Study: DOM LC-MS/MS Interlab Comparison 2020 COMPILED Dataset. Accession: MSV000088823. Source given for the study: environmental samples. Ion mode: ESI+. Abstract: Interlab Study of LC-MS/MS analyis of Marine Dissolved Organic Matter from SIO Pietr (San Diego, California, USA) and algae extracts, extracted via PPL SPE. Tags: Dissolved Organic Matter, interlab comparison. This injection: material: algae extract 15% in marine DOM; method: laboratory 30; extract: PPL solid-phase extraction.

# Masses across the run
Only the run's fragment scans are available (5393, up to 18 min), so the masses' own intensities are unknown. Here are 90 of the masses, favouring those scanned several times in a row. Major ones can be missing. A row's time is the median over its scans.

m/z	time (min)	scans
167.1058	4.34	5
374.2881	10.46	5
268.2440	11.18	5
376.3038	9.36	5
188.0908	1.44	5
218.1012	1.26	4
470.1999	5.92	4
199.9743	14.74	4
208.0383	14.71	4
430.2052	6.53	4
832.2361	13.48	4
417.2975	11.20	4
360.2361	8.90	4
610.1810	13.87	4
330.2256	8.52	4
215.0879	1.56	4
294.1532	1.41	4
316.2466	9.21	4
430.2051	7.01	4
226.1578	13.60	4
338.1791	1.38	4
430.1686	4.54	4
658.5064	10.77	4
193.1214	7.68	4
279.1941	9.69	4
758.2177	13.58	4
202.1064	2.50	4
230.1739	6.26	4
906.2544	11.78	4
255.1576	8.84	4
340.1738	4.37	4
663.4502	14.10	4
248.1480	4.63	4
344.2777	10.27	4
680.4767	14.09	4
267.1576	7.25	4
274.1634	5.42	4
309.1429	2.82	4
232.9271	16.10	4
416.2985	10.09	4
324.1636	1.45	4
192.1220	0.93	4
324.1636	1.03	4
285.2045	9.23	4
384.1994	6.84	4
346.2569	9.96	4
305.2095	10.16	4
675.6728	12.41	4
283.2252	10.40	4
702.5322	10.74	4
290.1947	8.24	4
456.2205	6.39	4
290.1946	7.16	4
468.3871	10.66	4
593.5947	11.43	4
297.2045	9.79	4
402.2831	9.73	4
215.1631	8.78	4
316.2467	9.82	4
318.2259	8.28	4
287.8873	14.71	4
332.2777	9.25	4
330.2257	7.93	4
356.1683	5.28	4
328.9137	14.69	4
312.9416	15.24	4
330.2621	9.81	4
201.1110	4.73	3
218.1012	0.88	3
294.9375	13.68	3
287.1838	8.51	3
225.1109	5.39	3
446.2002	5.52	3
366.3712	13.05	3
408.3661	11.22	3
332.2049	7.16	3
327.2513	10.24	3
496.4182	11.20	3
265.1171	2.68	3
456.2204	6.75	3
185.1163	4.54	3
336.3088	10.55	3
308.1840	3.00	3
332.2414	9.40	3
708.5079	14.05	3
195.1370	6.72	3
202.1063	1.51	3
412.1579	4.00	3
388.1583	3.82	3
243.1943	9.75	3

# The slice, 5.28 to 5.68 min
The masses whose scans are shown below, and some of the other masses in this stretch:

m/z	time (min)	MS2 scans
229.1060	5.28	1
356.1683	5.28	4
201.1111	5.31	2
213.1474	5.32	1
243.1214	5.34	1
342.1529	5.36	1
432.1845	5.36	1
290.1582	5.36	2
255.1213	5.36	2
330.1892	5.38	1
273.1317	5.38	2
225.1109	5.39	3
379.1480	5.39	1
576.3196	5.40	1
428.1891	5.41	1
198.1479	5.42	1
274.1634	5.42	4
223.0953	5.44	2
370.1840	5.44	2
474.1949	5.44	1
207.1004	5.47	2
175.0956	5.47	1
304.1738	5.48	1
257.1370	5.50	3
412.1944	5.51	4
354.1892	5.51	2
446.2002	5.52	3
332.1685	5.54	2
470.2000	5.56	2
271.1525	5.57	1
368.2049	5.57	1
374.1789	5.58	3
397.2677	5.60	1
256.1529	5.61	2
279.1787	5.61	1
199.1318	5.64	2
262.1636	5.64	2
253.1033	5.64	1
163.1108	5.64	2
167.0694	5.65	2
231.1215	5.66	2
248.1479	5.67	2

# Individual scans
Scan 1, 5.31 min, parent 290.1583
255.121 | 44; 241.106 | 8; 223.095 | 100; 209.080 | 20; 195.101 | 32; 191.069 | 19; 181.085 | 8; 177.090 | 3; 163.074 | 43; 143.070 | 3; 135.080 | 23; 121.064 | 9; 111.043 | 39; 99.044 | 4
Composition C13H24NO6+; not identified further. Estimated probability 1.00.
Peak formulas, by exact mass:
255.121 = C13H19O5+
241.106 = C12H17O5+
223.095 = C12H15O4+
209.080 = C11H13O4+
195.101 = C11H15O3+
191.069 = C11H11O3+
181.085 = C10H13O3+
163.074 = C10H11O2+
135.080 = C9H11O+
121.064 = C8H9O+
111.043 = C6H7O2+

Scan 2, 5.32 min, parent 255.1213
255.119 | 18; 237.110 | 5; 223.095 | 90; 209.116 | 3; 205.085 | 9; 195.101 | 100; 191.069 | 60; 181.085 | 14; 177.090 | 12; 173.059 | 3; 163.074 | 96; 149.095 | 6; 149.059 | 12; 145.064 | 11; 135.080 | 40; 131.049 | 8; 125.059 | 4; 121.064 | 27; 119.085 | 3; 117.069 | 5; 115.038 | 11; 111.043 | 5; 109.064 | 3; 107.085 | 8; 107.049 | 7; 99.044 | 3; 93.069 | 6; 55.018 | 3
Composition C13H19O5+; not identified further. Estimated probability 1.00.
Peak formulas, by exact mass:
255.119 = precursor
237.110 = C13H17O4+
223.095 = C12H15O4+
205.085 = C12H13O3+
195.101 = C11H15O3+
191.069 = C11H11O3+
181.085 = C10H13O3+
177.090 = C11H13O2+
163.074 = C10H11O2+
149.095 = C10H13O+
149.059 = C9H9O2+
145.064 = C10H9O+
135.080 = C9H11O+
131.049 = C9H7O+
121.064 = C8H9O+
117.069 = C9H9+
115.038 = C5H7O3+
111.043 = C6H7O2+
107.085 = C8H11+
107.049 = C7H7O+
93.069 = C7H9+

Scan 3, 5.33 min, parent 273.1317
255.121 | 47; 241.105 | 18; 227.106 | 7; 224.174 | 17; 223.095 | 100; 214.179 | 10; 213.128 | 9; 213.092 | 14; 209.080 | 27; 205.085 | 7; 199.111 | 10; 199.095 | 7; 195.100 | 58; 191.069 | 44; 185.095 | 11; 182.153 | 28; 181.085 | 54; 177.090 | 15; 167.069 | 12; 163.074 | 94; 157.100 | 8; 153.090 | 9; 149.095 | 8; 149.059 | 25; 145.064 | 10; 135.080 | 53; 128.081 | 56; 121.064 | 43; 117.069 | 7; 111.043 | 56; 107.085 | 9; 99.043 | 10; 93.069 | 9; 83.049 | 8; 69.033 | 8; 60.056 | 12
C13H21O6+; most likely C13H20O6 as [M+H]+. No structure assigned. Estimated probability 0.96.
Peak formulas, by exact mass:
255.121 = C13H19O5+
241.105 = C12H17O5+
223.095 = C12H15O4+
209.080 = C11H13O4+
205.085 = C12H13O3+
199.095 = C10H15O4+
195.100 = C11H15O3+
191.069 = C11H11O3+
181.085 = C10H13O3+
177.090 = C11H13O2+
167.069 = C9H11O3+
163.074 = C10H11O2+
157.100 = C12H13+
153.090 = C9H13O2+
149.095 = C10H13O+
149.059 = C9H9O2+
145.064 = C10H9O+
135.080 = C9H11O+
121.064 = C8H9O+
117.069 = C9H9+
111.043 = C6H7O2+
107.085 = C8H11+
99.043 = C5H7O2+
93.069 = C7H9+
83.049 = C5H7O+
69.033 = C4H5O+

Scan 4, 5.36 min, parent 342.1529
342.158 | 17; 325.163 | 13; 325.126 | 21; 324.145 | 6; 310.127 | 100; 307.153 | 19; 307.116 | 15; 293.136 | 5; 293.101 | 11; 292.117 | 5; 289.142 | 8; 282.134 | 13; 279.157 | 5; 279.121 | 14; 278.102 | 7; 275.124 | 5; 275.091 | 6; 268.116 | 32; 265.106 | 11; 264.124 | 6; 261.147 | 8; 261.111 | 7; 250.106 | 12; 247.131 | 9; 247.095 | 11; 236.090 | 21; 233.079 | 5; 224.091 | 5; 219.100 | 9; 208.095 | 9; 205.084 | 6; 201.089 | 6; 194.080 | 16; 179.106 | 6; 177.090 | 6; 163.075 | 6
Composition C16H24NO7+; not identified further. Estimated probability 1.00.
Peak formulas, by exact mass:
325.126 = C16H21O7+
310.127 = C15H20NO6+
307.116 = C16H19O6+
293.101 = C15H17O6+
292.117 = C15H18NO5+
279.121 = C15H19O5+
278.102 = C14H16NO5+
268.116 = C13H18NO5+
265.106 = C14H17O5+
261.111 = C15H17O4+
250.106 = C13H16NO4+
247.131 = C15H19O3+
247.095 = C14H15O4+
236.090 = C12H14NO4+
233.079 = C13H13O4+
224.091 = C11H14NO4+
219.100 = C13H15O3+
208.095 = C11H14NO3+
205.084 = C12H13O3+
201.089 = C13H13O2+
194.080 = C10H12NO3+
179.106 = C11H15O2+
177.090 = C11H13O2+
163.075 = C10H11O2+

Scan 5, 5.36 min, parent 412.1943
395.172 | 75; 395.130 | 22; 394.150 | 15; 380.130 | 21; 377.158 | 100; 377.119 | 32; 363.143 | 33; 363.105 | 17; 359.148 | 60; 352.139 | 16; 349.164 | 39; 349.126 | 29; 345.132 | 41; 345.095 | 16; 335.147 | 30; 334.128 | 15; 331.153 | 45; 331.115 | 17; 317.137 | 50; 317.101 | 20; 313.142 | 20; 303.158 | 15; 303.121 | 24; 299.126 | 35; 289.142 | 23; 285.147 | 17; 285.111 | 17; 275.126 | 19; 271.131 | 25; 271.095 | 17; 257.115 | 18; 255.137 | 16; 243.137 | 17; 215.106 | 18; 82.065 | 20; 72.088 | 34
Composition C20H30NO8+; not identified further. Estimated probability 1.00.
Peak formulas, by exact mass:
377.158 = C20H25O7+
359.148 = C20H23O6+
349.164 = C19H25O6+
349.126 = C18H21O7+
345.132 = C19H21O6+
335.147 = C18H23O6+
331.153 = C19H23O5+
331.115 = C18H19O6+
317.137 = C18H21O5+
317.101 = C17H17O6+
313.142 = C19H21O4+
303.158 = C18H23O4+
303.121 = C17H19O5+
299.126 = C18H19O4+
289.142 = C17H21O4+
285.147 = C18H21O3+
285.111 = C17H17O4+
275.126 = C16H19O4+
271.131 = C17H19O3+
255.137 = C17H19O2+
243.137 = C16H19O2+
215.106 = C14H15O2+

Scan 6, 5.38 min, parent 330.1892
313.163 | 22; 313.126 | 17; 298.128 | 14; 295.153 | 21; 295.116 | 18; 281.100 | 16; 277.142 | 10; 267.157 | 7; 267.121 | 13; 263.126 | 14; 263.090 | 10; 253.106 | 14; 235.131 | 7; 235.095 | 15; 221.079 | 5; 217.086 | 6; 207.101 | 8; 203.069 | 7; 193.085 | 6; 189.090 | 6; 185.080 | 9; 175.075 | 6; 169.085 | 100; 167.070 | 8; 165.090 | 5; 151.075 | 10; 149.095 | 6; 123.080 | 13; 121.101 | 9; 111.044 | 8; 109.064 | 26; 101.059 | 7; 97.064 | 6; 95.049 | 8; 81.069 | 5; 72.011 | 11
C16H28NO6+; most likely C16H24O6 as [M+NH4]+. No structure assigned. Estimated probability 0.99.
Peak formulas, by exact mass:
313.163 = C16H25O6+
295.153 = C16H23O5+
277.142 = C16H21O4+
267.157 = C15H23O4+
267.121 = C14H19O5+
263.126 = C15H19O4+
253.106 = C13H17O5+
235.131 = C14H19O3+
235.095 = C13H15O4+
217.086 = C13H13O3+
185.080 = C9H13O4+
175.075 = C11H11O2+
169.085 = C9H13O3+
167.070 = C9H11O3+
165.090 = C10H13O2+
151.075 = C9H11O2+
149.095 = C10H13O+
123.080 = C8H11O+
121.101 = C9H13+
111.044 = C6H7O2+
109.064 = C7H9O+
101.059 = C5H9O2+
97.064 = C6H9O+
95.049 = C6H7O+
81.069 = C6H9+

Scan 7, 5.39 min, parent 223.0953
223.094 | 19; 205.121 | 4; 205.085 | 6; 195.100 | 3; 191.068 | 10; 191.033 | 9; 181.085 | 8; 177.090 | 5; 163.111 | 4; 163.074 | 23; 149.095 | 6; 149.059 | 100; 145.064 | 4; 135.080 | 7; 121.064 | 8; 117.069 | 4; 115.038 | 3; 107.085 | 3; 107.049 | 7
Composition C12H15O4+; not identified further. Estimated probability 1.00.
Peak formulas, by exact mass:
223.094 = precursor
205.085 = C12H13O3+
181.085 = C10H13O3+
177.090 = C11H13O2+
163.074 = C10H11O2+
149.095 = C10H13O+
149.059 = C9H9O2+
145.064 = C10H9O+
135.080 = C9H11O+
121.064 = C8H9O+
107.049 = C7H7O+

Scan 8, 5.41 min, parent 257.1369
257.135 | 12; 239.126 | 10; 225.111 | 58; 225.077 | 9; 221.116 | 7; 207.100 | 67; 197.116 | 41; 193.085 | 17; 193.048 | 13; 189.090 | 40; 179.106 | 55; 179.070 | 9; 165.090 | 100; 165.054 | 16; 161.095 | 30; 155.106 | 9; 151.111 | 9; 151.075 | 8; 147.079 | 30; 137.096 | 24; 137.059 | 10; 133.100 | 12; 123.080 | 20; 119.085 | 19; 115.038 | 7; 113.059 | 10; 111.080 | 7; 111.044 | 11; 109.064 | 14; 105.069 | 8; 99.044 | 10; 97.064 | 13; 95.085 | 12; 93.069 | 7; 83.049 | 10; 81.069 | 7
C13H21O5+; most likely C13H20O5 as [M+H]+. No structure assigned. Estimated probability 0.87.
Peak formulas, by exact mass:
257.135 = precursor
239.126 = C13H19O4+
225.111 = C12H17O4+
221.116 = C13H17O3+
207.100 = C12H15O3+
197.116 = C11H17O3+
193.085 = C11H13O3+
189.090 = C12H13O2+
179.106 = C11H15O2+
165.090 = C10H13O2+
161.095 = C11H13O+
155.106 = C9H15O2+
151.111 = C10H15O+
151.075 = C9H11O2+
147.079 = C10H11O+
137.096 = C9H13O+
137.059 = C8H9O2+
133.100 = C10H13+
123.080 = C8H11O+
119.085 = C9H11+
115.038 = C5H7O3+
113.059 = C6H9O2+
111.080 = C7H11O+
111.044 = C6H7O2+
109.064 = C7H9O+
105.069 = C8H9+
99.044 = C5H7O2+
97.064 = C6H9O+
95.085 = C7H11+
93.069 = C7H9+
83.049 = C5H7O+
81.069 = C6H9+

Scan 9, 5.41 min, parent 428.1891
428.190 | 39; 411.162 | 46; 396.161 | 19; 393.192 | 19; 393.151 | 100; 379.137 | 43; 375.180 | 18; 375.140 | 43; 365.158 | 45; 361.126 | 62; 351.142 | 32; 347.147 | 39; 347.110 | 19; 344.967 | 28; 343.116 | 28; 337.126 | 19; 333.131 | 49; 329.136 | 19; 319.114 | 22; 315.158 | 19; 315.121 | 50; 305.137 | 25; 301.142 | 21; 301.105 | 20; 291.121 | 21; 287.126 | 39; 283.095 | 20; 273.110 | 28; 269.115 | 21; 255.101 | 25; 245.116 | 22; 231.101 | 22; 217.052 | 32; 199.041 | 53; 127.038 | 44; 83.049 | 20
Composition C20H30NO9+; not identified further. Estimated probability 1.00.
Peak formulas, by exact mass:
428.190 = precursor
411.162 = C20H27O9+
393.151 = C20H25O8+
379.137 = C19H23O8+
365.158 = C19H25O7+
361.126 = C19H21O7+
351.142 = C18H23O7+
347.147 = C19H23O6+
347.110 = C18H19O7+
343.116 = C19H19O6+
337.126 = C17H21O7+
333.131 = C18H21O6+
329.136 = C19H21O5+
315.158 = C19H23O4+
315.121 = C18H19O5+
305.137 = C17H21O5+
301.142 = C18H21O4+
301.105 = C17H17O5+
291.121 = C16H19O5+
287.126 = C17H19O4+
283.095 = C17H15O4+
269.115 = C17H17O3+
245.116 = C15H17O3+
127.038 = C6H7O3+
83.049 = C5H7O+

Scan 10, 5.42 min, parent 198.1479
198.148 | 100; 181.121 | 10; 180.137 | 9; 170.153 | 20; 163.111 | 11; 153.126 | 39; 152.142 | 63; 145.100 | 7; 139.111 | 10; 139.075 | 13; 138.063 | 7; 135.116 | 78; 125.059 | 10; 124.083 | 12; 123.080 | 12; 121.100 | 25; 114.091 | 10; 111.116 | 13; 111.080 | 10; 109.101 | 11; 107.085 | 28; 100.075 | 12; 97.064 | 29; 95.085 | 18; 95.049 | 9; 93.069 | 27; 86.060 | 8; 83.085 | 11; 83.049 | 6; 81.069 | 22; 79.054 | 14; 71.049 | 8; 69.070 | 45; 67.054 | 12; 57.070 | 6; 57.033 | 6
Composition C11H20NO2+; not identified further. Estimated probability 1.00.
Ranked candidates for C11H19NO2 [M+H]+:
azacyclododecane-2,12-dione, O=C1CCCCCCCCCC(=O)N1 11%
other 89%
Peak formulas, by exact mass:
198.148 = precursor
181.121 = C11H17O2+
180.137 = C11H18NO+
170.153 = C10H20NO+
163.111 = C11H15O+
153.126 = C10H17O+
152.142 = C10H18N+
145.100 = C11H13+
139.111 = C9H15O+
139.075 = C8H11O2+
135.116 = C10H15+
125.059 = C7H9O2+
123.080 = C8H11O+
121.100 = C9H13+
114.091 = C6H12NO+
111.116 = C8H15+
111.080 = C7H11O+
109.101 = C8H13+
107.085 = C8H11+
100.075 = C5H10NO+
97.064 = C6H9O+
95.085 = C7H11+
95.049 = C6H7O+
93.069 = C7H9+
86.060 = C4H8NO+
83.085 = C6H11+
83.049 = C5H7O+
81.069 = C6H9+
79.054 = C6H7+
71.049 = C4H7O+
69.070 = C5H9+
67.054 = C5H7+
57.070 = C4H9+
57.033 = C3H5O+

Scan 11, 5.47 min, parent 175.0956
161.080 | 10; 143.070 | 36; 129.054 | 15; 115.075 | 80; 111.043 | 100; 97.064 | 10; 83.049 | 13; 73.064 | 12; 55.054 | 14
C8H15O4+; most likely C8H14O4 as [M+H]+. No structure assigned. Estimated probability 0.99. Class: Fatty Acyls.
Ranked candidates for C8H14O4 [M+H]+:
Dimethyl adipate, COC(=O)CCCCC(=O)OC 58%
other 42%
Peak formulas, by exact mass:
161.080 = C7H13O4+
143.070 = C7H11O3+
129.054 = C6H9O3+
115.075 = C6H11O2+
111.043 = C6H7O2+
97.064 = C6H9O+
83.049 = C5H7O+
73.064 = C4H9O+
55.054 = C4H7+

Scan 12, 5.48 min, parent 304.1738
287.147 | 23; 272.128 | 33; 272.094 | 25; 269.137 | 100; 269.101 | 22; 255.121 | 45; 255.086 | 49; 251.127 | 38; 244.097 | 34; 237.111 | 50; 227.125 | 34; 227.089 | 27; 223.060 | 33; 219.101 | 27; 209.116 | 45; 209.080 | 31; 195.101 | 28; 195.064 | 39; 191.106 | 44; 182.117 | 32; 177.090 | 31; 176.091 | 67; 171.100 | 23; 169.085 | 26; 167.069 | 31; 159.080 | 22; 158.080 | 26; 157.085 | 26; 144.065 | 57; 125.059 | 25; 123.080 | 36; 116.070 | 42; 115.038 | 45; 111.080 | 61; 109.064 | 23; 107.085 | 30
Composition C14H26NO6+; not identified further. Estimated probability 1.00.
Peak formulas, by exact mass:
287.147 = C14H23O6+
269.137 = C14H21O5+
255.121 = C13H19O5+
251.127 = C14H19O4+
237.111 = C13H17O4+
219.101 = C13H15O3+
209.116 = C12H17O3+
209.080 = C11H13O4+
195.101 = C11H15O3+
191.106 = C12H15O2+
182.117 = C10H16NO2+
177.090 = C11H13O2+
176.091 = C7H14NO4+
171.100 = C9H15O3+
169.085 = C9H13O3+
167.069 = C9H11O3+
159.080 = C11H11O+
158.080 = C7H12NO3+
157.085 = C8H13O3+
125.059 = C7H9O2+
123.080 = C8H11O+
115.038 = C5H7O3+
111.080 = C7H11O+
109.064 = C7H9O+
107.085 = C8H11+

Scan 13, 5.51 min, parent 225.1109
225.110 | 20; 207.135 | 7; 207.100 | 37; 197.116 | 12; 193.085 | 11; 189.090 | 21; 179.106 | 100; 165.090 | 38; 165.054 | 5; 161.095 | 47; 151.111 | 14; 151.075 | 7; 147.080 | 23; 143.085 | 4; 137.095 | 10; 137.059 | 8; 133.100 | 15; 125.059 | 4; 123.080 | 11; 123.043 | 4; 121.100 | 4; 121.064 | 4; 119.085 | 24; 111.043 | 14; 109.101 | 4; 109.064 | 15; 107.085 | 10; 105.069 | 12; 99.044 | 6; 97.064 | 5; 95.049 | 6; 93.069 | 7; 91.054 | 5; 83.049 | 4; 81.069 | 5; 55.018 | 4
Composition C12H17O4+; not identified further. Estimated probability 1.00.
Peak formulas, by exact mass:
225.110 = precursor
207.100 = C12H15O3+
197.116 = C11H17O3+
193.085 = C11H13O3+
189.090 = C12H13O2+
179.106 = C11H15O2+
165.090 = C10H13O2+
165.054 = C9H9O3+
161.095 = C11H13O+
151.111 = C10H15O+
151.075 = C9H11O2+
147.080 = C10H11O+
137.095 = C9H13O+
137.059 = C8H9O2+
133.100 = C10H13+
123.080 = C8H11O+
121.100 = C9H13+
121.064 = C8H9O+
119.085 = C9H11+
111.043 = C6H7O2+
109.064 = C7H9O+
107.085 = C8H11+
105.069 = C8H9+
99.044 = C5H7O2+
97.064 = C6H9O+
95.049 = C6H7O+
93.069 = C7H9+
91.054 = C7H7+
81.069 = C6H9+

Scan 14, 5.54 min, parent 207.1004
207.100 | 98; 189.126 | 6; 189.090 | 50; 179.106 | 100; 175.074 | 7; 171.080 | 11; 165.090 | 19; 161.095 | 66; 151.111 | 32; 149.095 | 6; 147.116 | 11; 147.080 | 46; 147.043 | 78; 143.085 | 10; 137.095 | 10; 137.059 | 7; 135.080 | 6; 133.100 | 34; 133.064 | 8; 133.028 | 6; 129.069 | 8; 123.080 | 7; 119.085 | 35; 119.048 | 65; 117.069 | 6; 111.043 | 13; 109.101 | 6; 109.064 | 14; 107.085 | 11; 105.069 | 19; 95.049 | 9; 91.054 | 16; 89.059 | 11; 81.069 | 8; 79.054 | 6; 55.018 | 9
Composition C12H15O3+; not identified further. Estimated probability 1.00.
Peak formulas, by exact mass:
207.100 = precursor
189.090 = C12H13O2+
179.106 = C11H15O2+
175.074 = C11H11O2+
171.080 = C12H11O+
165.090 = C10H13O2+
161.095 = C11H13O+
151.111 = C10H15O+
149.095 = C10H13O+
147.080 = C10H11O+
147.043 = C9H7O2+
143.085 = C11H11+
137.095 = C9H13O+
137.059 = C8H9O2+
135.080 = C9H11O+
133.100 = C10H13+
133.064 = C9H9O+
133.028 = C8H5O2+
129.069 = C10H9+
123.080 = C8H11O+
119.085 = C9H11+
119.048 = C8H7O+
117.069 = C9H9+
111.043 = C6H7O2+
109.101 = C8H13+
109.064 = C7H9O+
107.085 = C8H11+
105.069 = C8H9+
95.049 = C6H7O+
91.054 = C7H7+
81.069 = C6H9+
79.054 = C6H7+
55.018 = C3H3O+

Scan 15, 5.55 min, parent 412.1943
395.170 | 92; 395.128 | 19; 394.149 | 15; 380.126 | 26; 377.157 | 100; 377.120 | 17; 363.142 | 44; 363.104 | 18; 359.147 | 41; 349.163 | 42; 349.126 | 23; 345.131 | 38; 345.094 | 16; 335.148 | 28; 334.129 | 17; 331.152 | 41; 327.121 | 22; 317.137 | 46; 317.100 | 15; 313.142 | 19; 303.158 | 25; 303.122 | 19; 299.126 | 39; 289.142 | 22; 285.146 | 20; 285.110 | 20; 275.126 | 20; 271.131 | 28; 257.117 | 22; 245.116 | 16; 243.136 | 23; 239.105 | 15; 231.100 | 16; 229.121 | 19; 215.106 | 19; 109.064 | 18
C20H30NO8+; most likely C20H26O8 as [M+NH4]+. No structure assigned. Estimated probability 0.97.
Peak formulas, by exact mass:
377.157 = C20H25O7+
363.142 = C19H23O7+
359.147 = C20H23O6+
349.163 = C19H25O6+
349.126 = C18H21O7+
345.131 = C19H21O6+
335.148 = C18H23O6+
331.152 = C19H23O5+
327.121 = C19H19O5+
317.137 = C18H21O5+
317.100 = C17H17O6+
313.142 = C19H21O4+
303.158 = C18H23O4+
303.122 = C17H19O5+
299.126 = C18H19O4+
289.142 = C17H21O4+
285.146 = C18H21O3+
285.110 = C17H17O4+
275.126 = C16H19O4+
271.131 = C17H19O3+
245.116 = C15H17O3+
243.136 = C16H19O2+
231.100 = C14H15O3+
229.121 = C15H17O2+
215.106 = C14H15O2+
109.064 = C7H9O+

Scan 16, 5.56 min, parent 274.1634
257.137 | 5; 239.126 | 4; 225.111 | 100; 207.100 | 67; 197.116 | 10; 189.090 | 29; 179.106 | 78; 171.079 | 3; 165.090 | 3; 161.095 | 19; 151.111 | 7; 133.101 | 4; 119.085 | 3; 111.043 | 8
Elutes with scan 8, and the two masses fit one molecule, C13H20O5, as [M+H]+ there and [M+NH4]+ here. The ion is then C13H24NO5+.
Peak formulas, by exact mass:
257.137 = C13H21O5+
239.126 = C13H19O4+
225.111 = C12H17O4+
207.100 = C12H15O3+
197.116 = C11H17O3+
189.090 = C12H13O2+
179.106 = C11H15O2+
161.095 = C11H13O+
151.111 = C10H15O+
111.043 = C6H7O2+

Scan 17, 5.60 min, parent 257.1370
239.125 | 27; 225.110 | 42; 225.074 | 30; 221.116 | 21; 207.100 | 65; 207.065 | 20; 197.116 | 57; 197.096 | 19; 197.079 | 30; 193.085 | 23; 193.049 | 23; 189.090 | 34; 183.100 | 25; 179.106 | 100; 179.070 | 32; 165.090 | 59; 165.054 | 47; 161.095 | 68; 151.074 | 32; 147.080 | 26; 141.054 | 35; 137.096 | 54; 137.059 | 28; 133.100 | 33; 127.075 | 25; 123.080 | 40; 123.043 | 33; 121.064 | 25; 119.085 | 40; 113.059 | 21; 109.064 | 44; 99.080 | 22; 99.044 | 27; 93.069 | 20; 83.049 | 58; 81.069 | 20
C13H21O5+; most likely C13H20O5 as [M+H]+. No structure assigned. Estimated probability 0.84.
Peak formulas, by exact mass:
225.110 = C12H17O4+
221.116 = C13H17O3+
207.100 = C12H15O3+
197.116 = C11H17O3+
197.079 = C10H13O4+
193.085 = C11H13O3+
189.090 = C12H13O2+
183.100 = C10H15O3+
179.106 = C11H15O2+
179.070 = C10H11O3+
165.090 = C10H13O2+
161.095 = C11H13O+
151.074 = C9H11O2+
147.080 = C10H11O+
141.054 = C7H9O3+
137.096 = C9H13O+
137.059 = C8H9O2+
133.100 = C10H13+
127.075 = C7H11O2+
123.080 = C8H11O+
123.043 = C7H7O2+
121.064 = C8H9O+
119.085 = C9H11+
113.059 = C6H9O2+
109.064 = C7H9O+
99.080 = C6H11O+
99.044 = C5H7O2+
93.069 = C7H9+
83.049 = C5H7O+
81.069 = C6H9+

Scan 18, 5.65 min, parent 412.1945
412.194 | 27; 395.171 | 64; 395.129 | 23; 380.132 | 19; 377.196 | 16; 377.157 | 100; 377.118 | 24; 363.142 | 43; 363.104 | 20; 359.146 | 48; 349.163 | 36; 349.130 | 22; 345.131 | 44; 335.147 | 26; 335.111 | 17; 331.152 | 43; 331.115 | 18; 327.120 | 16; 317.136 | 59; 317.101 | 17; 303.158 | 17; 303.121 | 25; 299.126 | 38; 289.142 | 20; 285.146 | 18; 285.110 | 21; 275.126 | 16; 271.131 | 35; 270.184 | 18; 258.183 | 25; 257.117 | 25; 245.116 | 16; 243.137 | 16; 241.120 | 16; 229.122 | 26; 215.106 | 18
Composition C20H30NO8+; not identified further. Estimated probability 1.00.
Peak formulas, by exact mass:
412.194 = precursor
377.157 = C20H25O7+
363.142 = C19H23O7+
359.146 = C20H23O6+
349.163 = C19H25O6+
345.131 = C19H21O6+
335.147 = C18H23O6+
335.111 = C17H19O7+
331.152 = C19H23O5+
327.120 = C19H19O5+
317.136 = C18H21O5+
317.101 = C17H17O6+
303.158 = C18H23O4+
303.121 = C17H19O5+
299.126 = C18H19O4+
289.142 = C17H21O4+
285.146 = C18H21O3+
285.110 = C17H17O4+
275.126 = C16H19O4+
271.131 = C17H19O3+
270.184 = C18H24NO+
258.183 = C17H24NO+
245.116 = C15H17O3+
243.137 = C16H19O2+
229.122 = C15H17O2+
215.106 = C14H15O2+

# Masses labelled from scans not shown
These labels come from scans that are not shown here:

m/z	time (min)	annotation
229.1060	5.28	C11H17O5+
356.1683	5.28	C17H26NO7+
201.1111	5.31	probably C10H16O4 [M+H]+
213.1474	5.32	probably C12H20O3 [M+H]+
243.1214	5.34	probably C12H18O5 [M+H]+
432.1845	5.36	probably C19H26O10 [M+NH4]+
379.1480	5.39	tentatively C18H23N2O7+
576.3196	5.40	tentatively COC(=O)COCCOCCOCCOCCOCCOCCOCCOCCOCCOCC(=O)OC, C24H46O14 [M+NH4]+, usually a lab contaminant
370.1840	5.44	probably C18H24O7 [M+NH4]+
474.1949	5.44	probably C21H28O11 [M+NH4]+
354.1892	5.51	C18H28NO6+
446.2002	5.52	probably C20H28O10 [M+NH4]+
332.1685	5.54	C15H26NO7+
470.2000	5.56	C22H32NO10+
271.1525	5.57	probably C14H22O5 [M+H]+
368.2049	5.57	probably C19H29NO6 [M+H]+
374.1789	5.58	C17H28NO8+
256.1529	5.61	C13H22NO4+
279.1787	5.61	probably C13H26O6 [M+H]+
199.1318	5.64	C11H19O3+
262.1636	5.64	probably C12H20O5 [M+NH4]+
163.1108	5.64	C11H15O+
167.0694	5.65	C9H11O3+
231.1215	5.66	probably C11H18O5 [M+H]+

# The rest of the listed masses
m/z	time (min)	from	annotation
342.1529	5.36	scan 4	C16H24NO7+
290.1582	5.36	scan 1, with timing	probably [M+NH4]+ of the molecule that gives 273.1317 (C13H20O6)
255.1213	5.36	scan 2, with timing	probably [M+H-H2O]+ of the molecule that gives 273.1317 (C13H20O6)
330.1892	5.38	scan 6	probably C16H24O6 [M+NH4]+
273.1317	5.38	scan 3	probably C13H20O6 [M+H]+
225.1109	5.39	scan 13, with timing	probably [M+H-H2O]+ of the molecule that gives 243.1214 (C12H18O5)
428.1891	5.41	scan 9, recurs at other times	C20H30NO9+ (perhaps background, or a peak's tail)
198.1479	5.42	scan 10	C11H20NO2+
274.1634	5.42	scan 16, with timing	probably [M+NH4]+ of the molecule that gives 257.1370 (C13H20O5)
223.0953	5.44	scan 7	C12H15O4+
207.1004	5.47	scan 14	C12H15O3+
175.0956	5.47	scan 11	probably C8H14O4 [M+H]+
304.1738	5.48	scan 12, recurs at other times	C14H26NO6+ (perhaps background, or a peak's tail)
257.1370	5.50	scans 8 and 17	probably C13H20O5 [M+H]+
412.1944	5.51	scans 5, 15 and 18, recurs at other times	probably C20H26O8 [M+NH4]+ (perhaps background, or a peak's tail)
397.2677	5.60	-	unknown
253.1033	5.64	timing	probably [M+Na]+ of the molecule that gives 231.1215 (C11H18O5)
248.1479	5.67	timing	probably [M+NH4]+ of the molecule that gives 231.1215 (C11H18O5)

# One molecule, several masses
- At 5.34 min, 2 masses probably come from one molecule, C12H18O5: 243.1214 [M+H]+ and 225.1109 [M+H-H2O]+.
- At 5.38 min, 3 masses probably come from one molecule, C13H20O6: 273.1317 [M+H]+, 290.1582 [M+NH4]+ and 255.1213 [M+H-H2O]+.
- At 5.50 min, 2 masses probably come from one molecule, C13H20O5: 257.1370 [M+H]+ and 274.1634 [M+NH4]+.
- At 5.66 min, 3 masses probably come from one molecule, C11H18O5: 231.1215 [M+H]+, 253.1033 [M+Na]+ and 248.1479 [M+NH4]+.